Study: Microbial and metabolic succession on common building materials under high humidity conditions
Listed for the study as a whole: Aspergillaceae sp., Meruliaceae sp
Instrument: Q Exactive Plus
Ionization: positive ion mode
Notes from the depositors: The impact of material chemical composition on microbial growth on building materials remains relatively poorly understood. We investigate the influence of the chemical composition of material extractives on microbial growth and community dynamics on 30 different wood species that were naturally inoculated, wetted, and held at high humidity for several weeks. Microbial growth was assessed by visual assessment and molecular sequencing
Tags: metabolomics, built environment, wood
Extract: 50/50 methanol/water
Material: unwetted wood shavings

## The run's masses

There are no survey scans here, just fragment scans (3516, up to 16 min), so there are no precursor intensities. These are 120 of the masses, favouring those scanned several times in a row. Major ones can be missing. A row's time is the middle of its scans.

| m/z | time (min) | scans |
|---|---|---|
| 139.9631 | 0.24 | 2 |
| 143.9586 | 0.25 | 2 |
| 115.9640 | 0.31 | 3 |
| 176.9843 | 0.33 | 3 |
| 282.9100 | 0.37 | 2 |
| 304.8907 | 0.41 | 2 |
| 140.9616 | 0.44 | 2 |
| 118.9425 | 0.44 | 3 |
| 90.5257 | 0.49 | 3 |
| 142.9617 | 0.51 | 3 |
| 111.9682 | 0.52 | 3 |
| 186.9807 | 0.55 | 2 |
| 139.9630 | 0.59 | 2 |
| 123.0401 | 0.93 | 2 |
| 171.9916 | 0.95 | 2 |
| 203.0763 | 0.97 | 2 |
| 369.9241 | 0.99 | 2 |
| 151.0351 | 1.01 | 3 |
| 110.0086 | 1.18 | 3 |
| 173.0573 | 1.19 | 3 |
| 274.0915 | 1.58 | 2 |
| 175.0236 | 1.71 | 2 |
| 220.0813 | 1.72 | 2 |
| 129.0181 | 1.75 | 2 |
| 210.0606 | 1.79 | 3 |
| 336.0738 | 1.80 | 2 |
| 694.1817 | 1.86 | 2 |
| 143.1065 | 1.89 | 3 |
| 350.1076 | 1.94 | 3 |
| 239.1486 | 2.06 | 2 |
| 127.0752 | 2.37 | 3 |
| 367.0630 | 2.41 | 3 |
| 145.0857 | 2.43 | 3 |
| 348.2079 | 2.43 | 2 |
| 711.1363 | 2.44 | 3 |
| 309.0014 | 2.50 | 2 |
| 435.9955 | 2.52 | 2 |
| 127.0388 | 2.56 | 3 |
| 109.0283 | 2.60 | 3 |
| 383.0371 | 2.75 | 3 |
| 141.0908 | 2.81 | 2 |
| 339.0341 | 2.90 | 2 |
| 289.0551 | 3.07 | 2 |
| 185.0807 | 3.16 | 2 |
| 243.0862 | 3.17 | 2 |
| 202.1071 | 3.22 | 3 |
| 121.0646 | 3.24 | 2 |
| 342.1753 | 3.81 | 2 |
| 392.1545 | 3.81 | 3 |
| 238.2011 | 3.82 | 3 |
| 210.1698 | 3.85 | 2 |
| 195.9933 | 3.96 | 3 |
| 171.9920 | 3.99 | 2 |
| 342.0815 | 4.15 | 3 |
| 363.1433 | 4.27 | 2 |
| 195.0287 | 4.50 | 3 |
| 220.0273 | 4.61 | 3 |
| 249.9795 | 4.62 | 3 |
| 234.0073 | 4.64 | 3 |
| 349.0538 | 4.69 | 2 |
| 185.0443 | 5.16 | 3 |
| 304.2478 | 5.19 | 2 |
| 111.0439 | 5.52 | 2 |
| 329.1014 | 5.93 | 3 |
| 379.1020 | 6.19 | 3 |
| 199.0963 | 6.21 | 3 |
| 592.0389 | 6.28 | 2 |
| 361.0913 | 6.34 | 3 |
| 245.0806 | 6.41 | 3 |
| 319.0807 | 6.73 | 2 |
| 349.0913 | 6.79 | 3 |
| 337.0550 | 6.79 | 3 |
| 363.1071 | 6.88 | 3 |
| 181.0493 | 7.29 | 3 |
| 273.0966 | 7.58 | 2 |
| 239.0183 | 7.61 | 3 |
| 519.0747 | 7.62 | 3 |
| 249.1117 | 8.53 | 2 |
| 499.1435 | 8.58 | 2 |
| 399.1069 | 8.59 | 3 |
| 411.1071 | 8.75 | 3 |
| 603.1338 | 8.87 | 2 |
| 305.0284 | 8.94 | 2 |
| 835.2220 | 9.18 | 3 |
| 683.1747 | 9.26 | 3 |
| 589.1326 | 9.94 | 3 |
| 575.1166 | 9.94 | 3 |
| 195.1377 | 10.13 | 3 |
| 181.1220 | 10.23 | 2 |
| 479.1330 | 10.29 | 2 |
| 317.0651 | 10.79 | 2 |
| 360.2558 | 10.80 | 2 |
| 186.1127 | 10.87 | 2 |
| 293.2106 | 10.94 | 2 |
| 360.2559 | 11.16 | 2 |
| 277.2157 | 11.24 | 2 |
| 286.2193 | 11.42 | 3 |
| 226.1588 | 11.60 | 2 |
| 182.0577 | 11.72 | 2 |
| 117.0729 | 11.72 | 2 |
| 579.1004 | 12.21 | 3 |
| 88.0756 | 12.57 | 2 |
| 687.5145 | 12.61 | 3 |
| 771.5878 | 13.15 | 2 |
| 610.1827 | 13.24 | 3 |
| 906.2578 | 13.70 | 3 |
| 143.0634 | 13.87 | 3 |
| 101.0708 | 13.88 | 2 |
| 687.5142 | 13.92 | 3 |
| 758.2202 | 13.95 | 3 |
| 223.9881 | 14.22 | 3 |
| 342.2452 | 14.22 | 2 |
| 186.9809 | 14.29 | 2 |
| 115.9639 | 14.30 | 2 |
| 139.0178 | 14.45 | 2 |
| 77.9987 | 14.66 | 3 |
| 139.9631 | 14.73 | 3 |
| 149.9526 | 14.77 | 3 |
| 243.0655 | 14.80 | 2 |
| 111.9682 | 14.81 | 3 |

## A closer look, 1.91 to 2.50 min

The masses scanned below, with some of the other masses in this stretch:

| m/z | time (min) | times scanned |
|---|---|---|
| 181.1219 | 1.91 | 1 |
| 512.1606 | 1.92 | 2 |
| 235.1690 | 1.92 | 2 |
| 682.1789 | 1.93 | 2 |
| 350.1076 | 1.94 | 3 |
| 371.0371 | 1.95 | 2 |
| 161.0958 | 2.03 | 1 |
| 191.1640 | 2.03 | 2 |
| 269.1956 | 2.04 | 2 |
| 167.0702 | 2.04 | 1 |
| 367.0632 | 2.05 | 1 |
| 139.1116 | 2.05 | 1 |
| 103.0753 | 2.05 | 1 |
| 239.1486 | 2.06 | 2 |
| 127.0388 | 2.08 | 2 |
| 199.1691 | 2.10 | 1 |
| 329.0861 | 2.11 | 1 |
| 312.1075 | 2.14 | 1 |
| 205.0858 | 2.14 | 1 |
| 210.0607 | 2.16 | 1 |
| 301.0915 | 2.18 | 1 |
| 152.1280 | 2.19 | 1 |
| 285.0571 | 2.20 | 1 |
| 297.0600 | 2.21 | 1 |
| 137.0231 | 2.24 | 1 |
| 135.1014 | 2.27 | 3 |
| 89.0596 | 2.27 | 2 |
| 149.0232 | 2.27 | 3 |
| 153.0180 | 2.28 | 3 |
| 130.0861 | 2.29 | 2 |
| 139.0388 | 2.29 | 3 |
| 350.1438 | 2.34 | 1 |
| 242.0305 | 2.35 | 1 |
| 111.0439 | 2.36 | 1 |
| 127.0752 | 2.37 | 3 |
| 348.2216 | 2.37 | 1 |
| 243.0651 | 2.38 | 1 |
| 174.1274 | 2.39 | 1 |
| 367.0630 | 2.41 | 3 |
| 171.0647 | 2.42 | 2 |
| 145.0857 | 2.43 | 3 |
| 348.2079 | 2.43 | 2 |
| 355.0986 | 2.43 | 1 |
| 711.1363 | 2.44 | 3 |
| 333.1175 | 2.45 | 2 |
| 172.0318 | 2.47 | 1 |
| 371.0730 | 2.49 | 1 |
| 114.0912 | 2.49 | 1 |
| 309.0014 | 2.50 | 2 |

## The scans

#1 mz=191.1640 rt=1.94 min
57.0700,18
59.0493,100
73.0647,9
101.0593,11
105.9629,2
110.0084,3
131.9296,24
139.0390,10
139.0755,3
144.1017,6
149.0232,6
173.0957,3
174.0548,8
C10H23O3+; most likely C10H22O3 as [M+H]+. No structure assigned. Confidence 0.95. Likely class: Organooxygen compounds.
Annotated peaks:
- 101.0593: C5H9O2+
- 73.0647: C4H9O+ (loss of C6H14O2)
- 59.0493: C3H7O+ (loss of C7H16O2)
- 57.0700: C4H9+ (loss of C6H14O3)
Possible structures for C10H22O3 [M+H]+ (probability):
- 1-(1-butoxypropoxy)propan-1-ol, CCCCOC(CC)OC(O)CC, p=0.05
- 3-(3-butoxypropoxy)propan-1-ol, CCCCOCCCOCCCO (in silico), p=0.04
- 1-(1-butoxypropan-2-yloxy)propan-2-ol, CCCCOCC(C)OCC(C)O, p=0.03
- none of these, p=0.88

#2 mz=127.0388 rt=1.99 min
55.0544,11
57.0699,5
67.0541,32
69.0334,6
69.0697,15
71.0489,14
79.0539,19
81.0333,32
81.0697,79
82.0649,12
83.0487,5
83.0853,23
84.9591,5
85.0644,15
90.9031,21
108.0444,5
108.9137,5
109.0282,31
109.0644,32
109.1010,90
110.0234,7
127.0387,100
Tentative composition C6H7O3+. May be an in-source fragment.

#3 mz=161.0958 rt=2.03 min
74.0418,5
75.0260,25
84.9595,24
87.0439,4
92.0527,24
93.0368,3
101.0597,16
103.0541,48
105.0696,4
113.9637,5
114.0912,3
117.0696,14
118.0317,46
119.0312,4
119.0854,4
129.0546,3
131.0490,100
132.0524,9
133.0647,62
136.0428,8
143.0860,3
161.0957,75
C11H13O+; most likely C11H12O as [M+H]+. No structure assigned. Confidence 0.80.
Annotated peaks:
- 161.0957: C11H13O+ (precursor)
- 133.0647: C9H9O+ (loss of C2H4)
- 131.0490: C9H7O+ (loss of C2H6)
- 117.0696: C9H9+ (loss of C2H4O)
- 103.0541: C8H7+ (loss of C3H6O)

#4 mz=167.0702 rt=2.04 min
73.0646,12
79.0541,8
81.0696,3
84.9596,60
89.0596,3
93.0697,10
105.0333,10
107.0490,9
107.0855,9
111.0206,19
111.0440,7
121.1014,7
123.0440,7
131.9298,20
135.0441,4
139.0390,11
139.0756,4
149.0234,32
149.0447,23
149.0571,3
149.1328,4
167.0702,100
C9H11O3+; most likely C9H10O3 as [M+H]+. No structure assigned.

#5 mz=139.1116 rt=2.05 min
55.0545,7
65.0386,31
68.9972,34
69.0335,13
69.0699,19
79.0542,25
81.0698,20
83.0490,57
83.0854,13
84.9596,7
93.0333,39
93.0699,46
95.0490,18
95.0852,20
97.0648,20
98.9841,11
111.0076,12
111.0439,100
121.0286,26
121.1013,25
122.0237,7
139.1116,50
C9H15O+; most likely C9H14O as [M+H]+. No structure assigned. Confidence 0.72.
Annotated peaks:
- 139.1116: C9H15O+ (precursor)
- 121.1013: C9H13+ (loss of H2O)
- 97.0648: C6H9O+ (loss of C3H6)
- 95.0852: C7H11+ (loss of C2H4O)
- 95.0490: C6H7O+ (loss of C3H8)
- 93.0699: C7H9+ (loss of C2H6O)
- 83.0854: C6H11+ (loss of C3H4O)
- 83.0490: C5H7O+ (loss of C4H8)
- 81.0698: C6H9+ (loss of C3H6O)
- 79.0542: C6H7+ (loss of C3H8O)
- 69.0699: C5H9+ (loss of C4H6O)
- 69.0335: C4H5O+ (loss of C5H10)
- 65.0386: C5H5+ (loss of C4H10O)
- 55.0545: C4H7+ (loss of C5H8O)
Possible structures for C9H14O [M+H]+ (probability):
- Isophorone, CC1=CC(=O)CC(C)(C)C1, p=0.04
- 7-methylocta-1,6-dien-3-one, C=CC(=O)CCC=C(C)C, p=0.04
- Trans,cis-2,6-Nonadienal, CCC=CCCC=CC=O, p=0.03
- none of these, p=0.89

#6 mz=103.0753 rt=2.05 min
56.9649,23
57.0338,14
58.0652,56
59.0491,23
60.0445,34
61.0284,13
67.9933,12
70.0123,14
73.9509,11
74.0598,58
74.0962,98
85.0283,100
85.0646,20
Tentative composition C5H11O2+.

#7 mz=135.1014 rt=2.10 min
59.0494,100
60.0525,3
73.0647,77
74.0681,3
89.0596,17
Composition C6H15O3+; not identified further. Confidence 1.00. Likely class: Organooxygen compounds.
Annotated peaks:
- 89.0596: C4H9O2+ (loss of C2H6O)
- 73.0647: C4H9O+ (loss of C2H6O2)
- 59.0494: C3H7O+ (loss of C3H8O2)

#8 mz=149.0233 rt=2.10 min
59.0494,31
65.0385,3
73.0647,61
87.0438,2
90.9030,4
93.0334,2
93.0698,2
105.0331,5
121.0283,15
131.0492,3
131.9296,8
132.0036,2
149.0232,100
Composition C8H5O3+; not identified further. May be an in-source fragment.

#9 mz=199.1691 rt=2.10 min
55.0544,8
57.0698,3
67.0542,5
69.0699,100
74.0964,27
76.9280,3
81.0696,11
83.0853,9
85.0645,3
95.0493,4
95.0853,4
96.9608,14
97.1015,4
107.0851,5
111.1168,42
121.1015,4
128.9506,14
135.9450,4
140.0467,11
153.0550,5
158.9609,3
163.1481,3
C12H23O2+; most likely C12H22O2 as [M+H]+. No structure assigned. Confidence 0.88.
Annotated peaks:
- 111.1168: C8H15+ (loss of C4H8O2)
- 107.0851: C8H11+
- 97.1015: C7H13+ (loss of C5H10O2)
- 95.0853: C7H11+ (loss of C5H12O2)
- 83.0853: C6H11+ (loss of C6H12O2)
- 81.0696: C6H9+ (loss of C6H14O2)
- 69.0699: C5H9+ (loss of C7H14O2)
- 67.0542: C5H7+ (loss of C7H16O2)
- 55.0544: C4H7+ (loss of C8H16O2)

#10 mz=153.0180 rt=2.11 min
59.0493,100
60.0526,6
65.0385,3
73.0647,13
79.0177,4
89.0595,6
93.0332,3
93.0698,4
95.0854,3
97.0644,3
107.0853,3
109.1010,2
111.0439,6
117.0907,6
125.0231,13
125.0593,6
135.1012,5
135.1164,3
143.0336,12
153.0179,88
Tentative composition C7H5O4+. Much of the strong signal is not assigned to this ion.

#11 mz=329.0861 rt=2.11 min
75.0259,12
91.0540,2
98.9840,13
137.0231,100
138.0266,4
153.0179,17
Tentative composition C14H17O9+. Confidence 0.64.
Annotated peaks:
- 153.0179: C7H5O4+ (loss of C7H12O5)
- 137.0231: C7H5O3+ (loss of C7H12O6)
Possible structures for C14H16O9 [M+H]+ (probability):
- O=C(OC1CC(O)(C(=O)O)CC(O)C1O)c1ccc(O)c(O)c1 (in silico), p=0.10
- none of these, p=0.90

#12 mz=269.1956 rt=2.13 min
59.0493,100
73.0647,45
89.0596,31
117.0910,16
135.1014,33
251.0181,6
Composition C12H29O6+; not identified further. Confidence 0.98. Likely class: Organooxygen compounds.
Annotated peaks:
- 135.1014: C6H15O3+ (loss of C6H14O3)
- 117.0910: C6H13O2+
- 89.0596: C4H9O2+
- 73.0647: C4H9O+
- 59.0493: C3H7O+

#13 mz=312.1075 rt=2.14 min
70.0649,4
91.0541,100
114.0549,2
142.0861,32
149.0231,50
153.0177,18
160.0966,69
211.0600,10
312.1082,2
Composition C14H18NO7+; not identified further. Confidence 0.99.
Annotated peaks:
- 312.1082: C14H18NO7+ (precursor)
- 211.0600: C10H11O5+ (loss of C4H7NO2)
- 160.0966: C7H14NO3+ (loss of C7H4O4)
- 153.0177: C7H5O4+ (loss of C7H13NO3)
- 149.0231: C8H5O3+ (loss of C6H13NO4)
- 142.0861: C7H12NO2+ (loss of C7H6O5)
- 91.0541: C7H7+
- 70.0649: C4H8N+

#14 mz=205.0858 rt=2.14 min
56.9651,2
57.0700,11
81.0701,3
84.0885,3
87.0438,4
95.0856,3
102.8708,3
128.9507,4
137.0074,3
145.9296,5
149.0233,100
Composition C12H13O3+; not identified further. Confidence 1.00.
Annotated peaks:
- 149.0233: C8H5O3+ (loss of C4H8)
- 57.0700: C4H9+ (loss of C8H4O3)

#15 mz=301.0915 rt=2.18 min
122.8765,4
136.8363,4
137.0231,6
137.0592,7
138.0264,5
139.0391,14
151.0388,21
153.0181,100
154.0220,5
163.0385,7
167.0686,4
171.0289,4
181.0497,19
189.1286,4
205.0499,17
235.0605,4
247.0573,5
C13H17O8+; most likely C13H16O8 as [M+H]+. No structure assigned. Confidence 0.82.
Annotated peaks:
- 235.0605: C12H11O5+
- 205.0499: C11H9O4+
- 181.0497: C9H9O4+ (loss of C4H8O4)
- 163.0385: C9H7O3+ (loss of C4H10O5)
- 153.0181: C7H5O4+ (loss of C6H12O4)
- 151.0388: C8H7O3+ (loss of C5H10O5)
- 139.0391: C7H7O3+ (loss of C6H10O5)
- 137.0592: C8H9O2+ (loss of C5H8O6)
- 137.0231: C7H5O3+ (loss of C6H12O5)

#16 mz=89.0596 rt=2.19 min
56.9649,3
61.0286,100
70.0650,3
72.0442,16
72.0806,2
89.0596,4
Composition C4H9O2+; not identified further. May be an in-source fragment. Confidence 0.98.
Annotated peaks:
- 89.0596: C4H9O2+ (precursor)
- 61.0286: C2H5O2+ (loss of C2H4)

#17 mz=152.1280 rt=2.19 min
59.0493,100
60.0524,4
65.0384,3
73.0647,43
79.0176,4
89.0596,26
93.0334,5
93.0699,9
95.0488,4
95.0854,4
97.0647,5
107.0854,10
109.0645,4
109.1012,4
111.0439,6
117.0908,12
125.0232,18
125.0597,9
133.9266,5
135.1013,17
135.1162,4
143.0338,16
C6H18NO3+; most likely C6H14O3 as [M+NH4]+. No structure assigned. This scan alone may not settle the call. Confidence 0.93.
Annotated peaks:
- 135.1013: C6H15O3+ (loss of NH3)
- 117.0908: C6H13O2+ (loss of H2O + NH3)
- 89.0596: C4H9O2+
- 73.0647: C4H9O+
- 59.0493: C3H7O+

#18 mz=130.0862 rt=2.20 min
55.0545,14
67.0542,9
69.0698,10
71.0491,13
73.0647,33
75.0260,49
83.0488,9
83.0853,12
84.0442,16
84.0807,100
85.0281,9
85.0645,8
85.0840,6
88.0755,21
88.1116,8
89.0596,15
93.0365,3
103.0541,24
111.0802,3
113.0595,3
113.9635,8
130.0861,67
C6H12NO2+; most likely C6H11NO2 as [M+H]+. No structure assigned. Confidence 0.97.
Annotated peaks:
- 130.0861: C6H12NO2+ (precursor)
- 89.0596: C4H9O2+ (loss of C2H3N)
- 88.0755: C4H10NO+ (loss of C2H2O)
- 85.0645: C5H9O+ (loss of CH3NO)
- 85.0281: C4H5O2+ (loss of C2H7N)
- 84.0807: C5H10N+ (loss of CH2O2)
- 84.0442: C4H6NO+ (loss of C2H6O)
- 83.0488: C5H7O+ (loss of CH5NO)
- 73.0647: C4H9O+ (loss of C2H3NO)
- 71.0491: C4H7O+ (loss of C2H5NO)
- 69.0698: C5H9+ (loss of CH3NO2)
- 67.0542: C5H7+ (loss of CH5NO2)
- 55.0545: C4H7+ (loss of C2H5NO2)

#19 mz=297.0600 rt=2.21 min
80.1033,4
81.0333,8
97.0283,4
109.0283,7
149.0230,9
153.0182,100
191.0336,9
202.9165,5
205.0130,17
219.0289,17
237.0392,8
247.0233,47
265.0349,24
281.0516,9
Composition C13H13O8+; not identified further. Confidence 0.90.
Annotated peaks:
- 265.0349: C12H9O7+ (loss of CH4O)
- 247.0233: C12H7O6+
- 237.0392: C11H9O6+ (loss of C2H4O2)
- 219.0289: C11H7O5+ (loss of C2H6O3)
- 191.0336: C10H7O4+ (loss of C3H6O4)
- 153.0182: C7H5O4+ (loss of C6H8O4)
- 149.0230: C8H5O3+ (loss of C5H8O5)
- 109.0283: C6H5O2+ (loss of C7H8O6)
- 97.0283: C5H5O2+
- 81.0333: C5H5O+

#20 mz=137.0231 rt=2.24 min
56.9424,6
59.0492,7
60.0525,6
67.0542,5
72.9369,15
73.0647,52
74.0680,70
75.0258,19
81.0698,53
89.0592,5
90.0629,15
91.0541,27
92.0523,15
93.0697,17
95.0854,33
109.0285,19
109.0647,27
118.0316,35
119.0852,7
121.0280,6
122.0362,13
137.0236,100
Tentative composition C7H5O3+.

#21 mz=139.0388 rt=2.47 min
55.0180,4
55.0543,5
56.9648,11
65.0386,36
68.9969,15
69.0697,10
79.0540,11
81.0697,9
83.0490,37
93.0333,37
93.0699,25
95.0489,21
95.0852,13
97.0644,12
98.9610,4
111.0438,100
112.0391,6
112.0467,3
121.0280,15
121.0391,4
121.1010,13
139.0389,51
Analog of 2-(hydroxymethyl)benzoic acid (O=C(O)c1ccccc1CO); mass difference -14.0157, -CH2. (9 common, 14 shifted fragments) That gives C7H6O3 ([M+H]+). The scaffold is a hypothesis.
Annotated peaks:
- 139.0389: C7H7O3+ (precursor)
- 121.0280: C7H5O2+ (loss of H2O)
- 111.0438: C6H7O2+ (loss of CO)
- 95.0489: C6H7O+ (loss of CO2)
- 93.0333: C6H5O+ (loss of CH2O2)
- 83.0490: C5H7O+ (loss of C2O2)
- 68.9969: C3HO2+ (loss of C4H6O)
- 65.0386: C5H5+ (loss of C2H2O3)
- 55.0543: C4H7+ (loss of C3O3)
- 55.0180: C3H3O+ (loss of C4H4O2)

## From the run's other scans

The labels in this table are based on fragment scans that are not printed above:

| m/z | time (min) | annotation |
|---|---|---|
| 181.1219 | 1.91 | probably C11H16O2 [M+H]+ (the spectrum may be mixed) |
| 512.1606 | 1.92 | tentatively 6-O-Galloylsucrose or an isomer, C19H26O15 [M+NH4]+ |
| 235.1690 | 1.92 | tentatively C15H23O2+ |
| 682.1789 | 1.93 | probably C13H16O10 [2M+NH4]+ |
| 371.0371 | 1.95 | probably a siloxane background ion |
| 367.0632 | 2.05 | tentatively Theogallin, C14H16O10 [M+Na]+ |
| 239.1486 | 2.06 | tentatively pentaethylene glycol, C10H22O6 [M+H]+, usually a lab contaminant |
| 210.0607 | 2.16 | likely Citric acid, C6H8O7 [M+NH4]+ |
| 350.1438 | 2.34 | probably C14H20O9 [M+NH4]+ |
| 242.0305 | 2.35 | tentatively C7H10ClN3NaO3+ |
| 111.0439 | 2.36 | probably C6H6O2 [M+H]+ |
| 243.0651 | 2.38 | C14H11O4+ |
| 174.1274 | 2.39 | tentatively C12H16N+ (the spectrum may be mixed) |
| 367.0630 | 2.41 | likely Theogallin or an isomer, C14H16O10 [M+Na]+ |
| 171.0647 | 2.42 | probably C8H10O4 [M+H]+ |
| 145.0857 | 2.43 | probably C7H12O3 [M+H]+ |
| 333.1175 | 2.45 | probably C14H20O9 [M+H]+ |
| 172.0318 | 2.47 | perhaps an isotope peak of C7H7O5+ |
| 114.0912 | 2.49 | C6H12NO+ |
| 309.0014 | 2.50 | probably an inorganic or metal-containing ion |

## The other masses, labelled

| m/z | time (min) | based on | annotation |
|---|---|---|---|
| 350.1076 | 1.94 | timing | probably [M+NH4]+ of the molecule that gives 682.1789 (C13H16O10) |
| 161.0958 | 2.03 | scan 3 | probably C11H12O [M+H]+ |
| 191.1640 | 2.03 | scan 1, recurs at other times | probably C10H22O3 [M+H]+ (perhaps background, or a peak's tail) |
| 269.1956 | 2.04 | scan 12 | C12H29O6+ |
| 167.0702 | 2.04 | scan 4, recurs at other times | probably C9H10O3 [M+H]+ (perhaps background, or a peak's tail) |
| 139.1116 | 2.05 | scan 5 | probably C9H14O [M+H]+ |
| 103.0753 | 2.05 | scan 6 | tentatively C5H11O2+ |
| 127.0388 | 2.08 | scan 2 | tentatively C6H7O3+ |
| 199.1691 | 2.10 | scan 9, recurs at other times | probably C12H22O2 [M+H]+ (perhaps background, or a peak's tail) |
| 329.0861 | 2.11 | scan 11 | tentatively C14H17O9+ |
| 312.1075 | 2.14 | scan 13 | C14H18NO7+ |
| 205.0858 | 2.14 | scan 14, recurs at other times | C12H13O3+ (perhaps background, or a peak's tail) |
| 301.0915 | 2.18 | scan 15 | probably C13H16O8 [M+H]+ |
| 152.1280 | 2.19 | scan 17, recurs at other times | probably C6H14O3 [M+NH4]+ (perhaps background, or a peak's tail) |
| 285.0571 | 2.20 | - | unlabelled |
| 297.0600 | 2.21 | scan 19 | C13H13O8+ |
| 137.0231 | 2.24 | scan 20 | tentatively C7H5O3+ |
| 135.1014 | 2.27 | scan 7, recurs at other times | C6H15O3+ (perhaps background, or a peak's tail) |
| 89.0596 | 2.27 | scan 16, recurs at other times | C4H9O2+ (perhaps background, or a peak's tail) |
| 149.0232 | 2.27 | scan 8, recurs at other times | probably C8H5O3+ (perhaps background, or a peak's tail) |
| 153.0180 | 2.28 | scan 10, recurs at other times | tentatively C7H5O4+ (the spectrum may be mixed) (perhaps background, or a peak's tail) |
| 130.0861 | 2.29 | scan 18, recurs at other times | probably C6H11NO2 [M+H]+ (perhaps background, or a peak's tail) |
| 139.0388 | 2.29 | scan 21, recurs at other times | probably C7H6O3 [M+H]+ (perhaps background, or a peak's tail) |
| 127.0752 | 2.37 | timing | probably [M+H-H2O]+ of the molecule that gives 145.0857 (C7H12O3) |
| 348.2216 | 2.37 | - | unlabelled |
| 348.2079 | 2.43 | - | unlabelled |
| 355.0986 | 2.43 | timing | probably [M+Na]+ of the molecule that gives 333.1175 (C14H20O9) |
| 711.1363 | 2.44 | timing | probably [2M+Na]+ of the molecule that gives 367.0630 (likely Theogallin or an isomer) |
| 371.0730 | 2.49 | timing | probably [M+K]+ of the molecule that gives 333.1175 (C14H20O9) |

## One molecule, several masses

- At 1.93 min, 2 masses probably come from one molecule, C13H16O10: 682.1789 [2M+NH4]+ and 350.1076 [M+NH4]+.
- At 2.41 min, 2 masses probably come from one molecule, likely Theogallin or an isomer (C14H16O10): 367.0630 [M+Na]+ and 711.1363 [2M+Na]+.
- At 2.43 min, 2 masses probably come from one molecule, C7H12O3: 145.0857 [M+H]+ and 127.0752 [M+H-H2O]+.
- At 2.45 min, 3 masses probably come from one molecule, C14H20O9: 333.1175 [M+H]+, 355.0986 [M+Na]+ and 371.0730 [M+K]+.